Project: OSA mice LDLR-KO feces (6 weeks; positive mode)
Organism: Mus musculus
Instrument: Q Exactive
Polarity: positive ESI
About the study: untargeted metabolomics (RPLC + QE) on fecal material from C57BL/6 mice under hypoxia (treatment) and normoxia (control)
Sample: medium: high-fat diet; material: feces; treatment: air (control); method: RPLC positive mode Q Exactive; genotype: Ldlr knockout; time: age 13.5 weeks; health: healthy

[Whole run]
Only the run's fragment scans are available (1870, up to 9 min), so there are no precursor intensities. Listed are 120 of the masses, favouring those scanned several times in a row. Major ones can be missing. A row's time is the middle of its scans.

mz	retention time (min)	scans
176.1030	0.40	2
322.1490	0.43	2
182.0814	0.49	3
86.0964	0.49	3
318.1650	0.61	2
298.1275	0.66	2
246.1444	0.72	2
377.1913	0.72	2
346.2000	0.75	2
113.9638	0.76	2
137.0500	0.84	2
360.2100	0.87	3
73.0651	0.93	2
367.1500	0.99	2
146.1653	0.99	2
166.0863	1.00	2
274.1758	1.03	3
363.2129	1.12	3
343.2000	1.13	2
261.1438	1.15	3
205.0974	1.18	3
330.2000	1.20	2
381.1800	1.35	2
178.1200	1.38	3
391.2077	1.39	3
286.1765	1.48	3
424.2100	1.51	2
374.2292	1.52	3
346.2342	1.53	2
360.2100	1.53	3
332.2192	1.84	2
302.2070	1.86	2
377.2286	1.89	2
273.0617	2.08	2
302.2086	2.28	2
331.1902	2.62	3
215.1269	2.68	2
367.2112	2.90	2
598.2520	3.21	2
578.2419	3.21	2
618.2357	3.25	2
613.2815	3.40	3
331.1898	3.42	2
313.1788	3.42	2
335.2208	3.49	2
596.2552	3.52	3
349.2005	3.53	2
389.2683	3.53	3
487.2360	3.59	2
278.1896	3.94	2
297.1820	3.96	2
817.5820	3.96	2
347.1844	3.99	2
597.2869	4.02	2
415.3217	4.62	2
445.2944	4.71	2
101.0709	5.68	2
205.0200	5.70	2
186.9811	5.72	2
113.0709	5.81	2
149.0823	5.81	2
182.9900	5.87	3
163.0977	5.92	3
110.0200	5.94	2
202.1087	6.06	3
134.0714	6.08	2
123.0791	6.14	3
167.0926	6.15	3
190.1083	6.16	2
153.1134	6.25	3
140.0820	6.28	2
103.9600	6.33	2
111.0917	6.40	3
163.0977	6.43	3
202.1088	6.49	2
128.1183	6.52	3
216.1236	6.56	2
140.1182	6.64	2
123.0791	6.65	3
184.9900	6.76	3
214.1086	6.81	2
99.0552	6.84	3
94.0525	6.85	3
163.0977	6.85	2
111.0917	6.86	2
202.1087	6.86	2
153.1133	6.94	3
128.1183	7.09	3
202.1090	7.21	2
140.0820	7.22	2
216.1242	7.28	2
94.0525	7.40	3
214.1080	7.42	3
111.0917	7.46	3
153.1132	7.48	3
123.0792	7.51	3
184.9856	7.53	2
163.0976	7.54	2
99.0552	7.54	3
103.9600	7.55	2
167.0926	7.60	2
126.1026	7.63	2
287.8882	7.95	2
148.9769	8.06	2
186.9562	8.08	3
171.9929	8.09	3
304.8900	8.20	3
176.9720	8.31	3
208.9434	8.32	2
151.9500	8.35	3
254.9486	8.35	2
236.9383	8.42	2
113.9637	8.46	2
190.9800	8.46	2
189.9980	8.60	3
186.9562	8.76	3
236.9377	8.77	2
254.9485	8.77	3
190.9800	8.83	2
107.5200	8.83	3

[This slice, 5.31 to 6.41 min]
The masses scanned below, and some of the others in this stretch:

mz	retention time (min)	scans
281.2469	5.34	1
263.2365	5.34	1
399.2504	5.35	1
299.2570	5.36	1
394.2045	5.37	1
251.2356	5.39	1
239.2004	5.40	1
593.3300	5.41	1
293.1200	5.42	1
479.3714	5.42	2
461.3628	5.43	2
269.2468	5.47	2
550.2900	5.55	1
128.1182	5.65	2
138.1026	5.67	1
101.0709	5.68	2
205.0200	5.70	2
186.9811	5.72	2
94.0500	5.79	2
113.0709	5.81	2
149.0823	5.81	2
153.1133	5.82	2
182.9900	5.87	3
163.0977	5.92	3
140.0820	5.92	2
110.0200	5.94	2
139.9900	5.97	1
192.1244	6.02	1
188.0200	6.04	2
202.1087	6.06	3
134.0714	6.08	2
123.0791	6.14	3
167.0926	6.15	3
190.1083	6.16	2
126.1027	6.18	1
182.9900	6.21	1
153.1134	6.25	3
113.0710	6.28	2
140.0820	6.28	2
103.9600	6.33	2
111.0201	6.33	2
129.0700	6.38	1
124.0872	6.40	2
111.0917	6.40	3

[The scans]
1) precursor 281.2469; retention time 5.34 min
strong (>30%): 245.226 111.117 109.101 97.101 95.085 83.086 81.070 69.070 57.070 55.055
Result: The ion is C18H33O2+. (p = 1.00).
Peak formulas, by exact mass:
  m/z 245.226 C18H29+ (loss of 2 H2O)
  m/z 111.117 C8H15+
  m/z 109.101 C8H13+
  m/z 97.101 C7H13+
  m/z 95.085 C7H11+
  m/z 83.086 C6H11+
  m/z 81.070 C6H9+
  m/z 69.070 C5H9+
  m/z 57.070 C4H9+
  m/z 55.055 C4H7+

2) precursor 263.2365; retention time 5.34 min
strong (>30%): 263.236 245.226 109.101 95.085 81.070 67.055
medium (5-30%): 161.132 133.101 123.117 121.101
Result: The ion is C18H31O+. (p = 1.00).
Peak formulas, by exact mass:
  m/z 263.236 C18H31O+ (precursor)
  m/z 245.226 C18H29+ (loss of H2O)
  m/z 161.132 C12H17+
  m/z 133.101 C10H13+
  m/z 123.117 C9H15+
  m/z 121.101 C9H13+
  m/z 109.101 C8H13+
  m/z 95.085 C7H11+
  m/z 81.070 C6H9+
  m/z 67.055 C5H7+

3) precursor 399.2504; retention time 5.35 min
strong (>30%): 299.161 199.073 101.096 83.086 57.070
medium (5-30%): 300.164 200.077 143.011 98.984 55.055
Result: C18H39O7P, seen as [M+H]+; assigned to Tri(butoxyethyl)phosphate, CCCCOCCOP(=O)(OCCOCCCC)OCCOCCCC. (p = 0.96).
Peak formulas, by exact mass:
  m/z 299.161 C12H28O6P+ (*OP(=O)(OCCOCCCC)OCCOCCCC)
  m/z 199.073 C6H16O5P+
  m/z 143.011 C2H8O5P+
  m/z 101.096 C6H13O+ (*CCOCCCC)
  m/z 98.984 H4O4P+
  m/z 83.086 C6H11+
  m/z 57.070 C4H9+ (*CCCC)
  m/z 55.055 C4H7+
Chance of each structure for C18H39O7P [M+H]+:
  0.96 Tri(butoxyethyl)phosphate, CCCCOCCOP(=O)(OCCOCCCC)OCCOCCCC
  0.04 none of these

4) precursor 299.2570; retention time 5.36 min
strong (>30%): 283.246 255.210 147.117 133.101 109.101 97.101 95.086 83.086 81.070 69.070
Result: The ion is C18H35O3+. (p = 1.00).
Peak formulas, by exact mass:
  m/z 147.117 C11H15+
  m/z 133.101 C10H13+
  m/z 109.101 C8H13+
  m/z 97.101 C7H13+
  m/z 95.086 C7H11+
  m/z 83.086 C6H11+
  m/z 81.070 C6H9+
  m/z 69.070 C5H9+

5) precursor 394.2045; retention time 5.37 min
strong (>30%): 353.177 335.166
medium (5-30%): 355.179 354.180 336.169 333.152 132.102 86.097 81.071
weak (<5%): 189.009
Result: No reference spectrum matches. Candidate ion formulas, none certain: C21H32NO4S+ 0.30. By mass alone: 86.097 C5H12N+, 81.071 C6H9+.

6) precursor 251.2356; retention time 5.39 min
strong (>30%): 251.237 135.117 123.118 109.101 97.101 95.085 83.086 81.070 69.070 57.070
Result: The ion is C17H31O+. (p = 1.00).
Peak formulas, by exact mass:
  m/z 251.237 C17H31O+ (precursor)
  m/z 135.117 C10H15+
  m/z 109.101 C8H13+
  m/z 97.101 C7H13+
  m/z 95.085 C7H11+
  m/z 83.086 C6H11+
  m/z 81.070 C6H9+
  m/z 69.070 C5H9+
  m/z 57.070 C4H9+

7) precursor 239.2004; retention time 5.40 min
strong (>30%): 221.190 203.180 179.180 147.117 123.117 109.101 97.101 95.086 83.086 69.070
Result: The ion is C15H27O2+. (p = 0.99).
Peak formulas, by exact mass:
  m/z 221.190 C15H25O+ (loss of H2O)
  m/z 203.180 C15H23+ (loss of 2 H2O)
  m/z 179.180 C13H23+ (loss of C2H4O2)
  m/z 123.117 C9H15+
  m/z 109.101 C8H13+
  m/z 97.101 C7H13+
  m/z 95.086 C7H11+
  m/z 83.086 C6H11+
  m/z 69.070 C5H9+

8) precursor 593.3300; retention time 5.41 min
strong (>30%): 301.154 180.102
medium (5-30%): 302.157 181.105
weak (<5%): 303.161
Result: The ion is C33H45N4O6+. (p = 1.00). Likely class: Tetrapyrroles and derivatives.
Peak formulas, by exact mass:
  m/z 301.154 C17H21N2O3+
  m/z 180.102 C10H14NO2+

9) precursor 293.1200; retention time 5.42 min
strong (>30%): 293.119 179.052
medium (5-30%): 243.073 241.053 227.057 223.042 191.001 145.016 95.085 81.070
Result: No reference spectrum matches. No formula scored well. By mass alone: 95.085 C7H11+, 81.070 C6H9+.

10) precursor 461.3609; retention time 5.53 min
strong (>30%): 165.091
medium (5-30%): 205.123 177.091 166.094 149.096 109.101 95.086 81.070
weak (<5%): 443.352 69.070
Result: [M+H]+ of C29H48O4; a weak lead is 13'-carboxy-alpha-tocopherol, Cc1c(C)c2c(c(C)c1O)CCC(C)(CCCC(C)CCCC(C)CCCC(C)C(=O)O)O2 or something close to it. (p = 0.55). Likely class: Prenol lipids.
Peak formulas, by exact mass:
  m/z 443.352 C29H47O3+ (loss of H2O)
  m/z 205.123 C13H17O2+
  m/z 177.091 C11H13O2+
  m/z 165.091 C10H13O2+
  m/z 149.096 C10H13O+
  m/z 109.101 C8H13+
  m/z 95.086 C7H11+
  m/z 81.070 C6H9+
  m/z 69.070 C5H9+

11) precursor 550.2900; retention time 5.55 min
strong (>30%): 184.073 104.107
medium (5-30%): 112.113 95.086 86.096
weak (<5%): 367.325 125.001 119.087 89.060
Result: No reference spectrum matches. No formula scored well. By mass alone: 112.113 C7H14N+, 104.107 C5H14NO+, 95.086 C7H11+, 86.096 C5H12N+.

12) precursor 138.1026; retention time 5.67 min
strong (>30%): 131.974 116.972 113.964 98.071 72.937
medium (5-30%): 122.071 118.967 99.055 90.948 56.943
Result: The ion is C7H12N3+. This scan alone may not settle the call. Some main peaks are unassigned, so the spectrum may be mixed.

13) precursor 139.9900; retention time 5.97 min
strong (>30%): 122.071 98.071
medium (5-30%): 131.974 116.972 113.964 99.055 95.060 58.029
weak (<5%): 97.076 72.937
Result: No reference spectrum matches. No formula scored well.

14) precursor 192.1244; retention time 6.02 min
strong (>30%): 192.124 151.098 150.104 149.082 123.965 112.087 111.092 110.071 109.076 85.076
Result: Best ion formula, uncertain: C9H14N5+. (p = 0.88).
Peak formulas, by exact mass:
  m/z 192.124 C9H14N5+ (precursor)
  m/z 151.098 C7H11N4+ (loss of C2H3N)
  m/z 149.082 C7H9N4+ (loss of C2H5N)
  m/z 112.087 C5H10N3+ (loss of C4H4N2)
  m/z 111.092 C6H11N2+ (loss of C3H3N3)
  m/z 110.071 C5H8N3+ (loss of C4H6N2)
  m/z 109.076 C6H9N2+ (loss of C3H5N3)
  m/z 85.076 C4H9N2+

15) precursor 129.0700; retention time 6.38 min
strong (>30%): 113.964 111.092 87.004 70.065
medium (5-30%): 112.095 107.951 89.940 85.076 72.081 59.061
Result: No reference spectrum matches. No formula scored well.

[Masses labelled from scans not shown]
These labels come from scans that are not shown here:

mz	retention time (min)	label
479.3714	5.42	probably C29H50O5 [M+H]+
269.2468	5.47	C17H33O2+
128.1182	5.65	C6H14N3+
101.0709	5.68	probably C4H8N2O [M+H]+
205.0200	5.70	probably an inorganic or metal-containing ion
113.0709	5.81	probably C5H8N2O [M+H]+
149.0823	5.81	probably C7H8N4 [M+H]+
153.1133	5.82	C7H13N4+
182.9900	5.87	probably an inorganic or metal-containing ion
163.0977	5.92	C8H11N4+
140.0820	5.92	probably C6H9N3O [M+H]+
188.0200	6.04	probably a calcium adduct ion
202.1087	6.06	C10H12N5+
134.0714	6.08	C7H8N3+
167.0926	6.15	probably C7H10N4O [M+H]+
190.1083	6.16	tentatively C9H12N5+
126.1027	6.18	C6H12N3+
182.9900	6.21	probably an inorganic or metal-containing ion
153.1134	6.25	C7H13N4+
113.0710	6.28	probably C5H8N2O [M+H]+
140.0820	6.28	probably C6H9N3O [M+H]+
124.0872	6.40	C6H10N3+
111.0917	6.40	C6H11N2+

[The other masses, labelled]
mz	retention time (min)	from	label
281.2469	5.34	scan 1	C18H33O2+
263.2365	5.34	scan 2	C18H31O+
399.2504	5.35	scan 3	Tri(butoxyethyl)phosphate, C18H39O7P [M+H]+, usually a lab contaminant
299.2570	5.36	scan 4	C18H35O3+
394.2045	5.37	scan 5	unknown
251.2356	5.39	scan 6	C17H31O+
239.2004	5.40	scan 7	C15H27O2+
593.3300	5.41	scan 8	C33H45N4O6+
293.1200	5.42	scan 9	unknown
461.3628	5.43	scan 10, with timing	tentatively 13'-carboxy-alpha-tocopherol or an isomer, C29H48O4 [M+H]+, though it may just be [M+H-H2O]+ of the molecule that gives 479.3714 (C29H50O5)
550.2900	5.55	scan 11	unknown
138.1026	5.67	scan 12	probably C7H12N3+ (the spectrum may be mixed)
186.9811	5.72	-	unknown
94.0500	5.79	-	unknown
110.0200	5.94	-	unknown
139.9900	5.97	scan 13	unknown
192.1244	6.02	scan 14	tentatively C9H14N5+
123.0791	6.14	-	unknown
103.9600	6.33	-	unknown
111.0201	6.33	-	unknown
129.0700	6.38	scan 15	unknown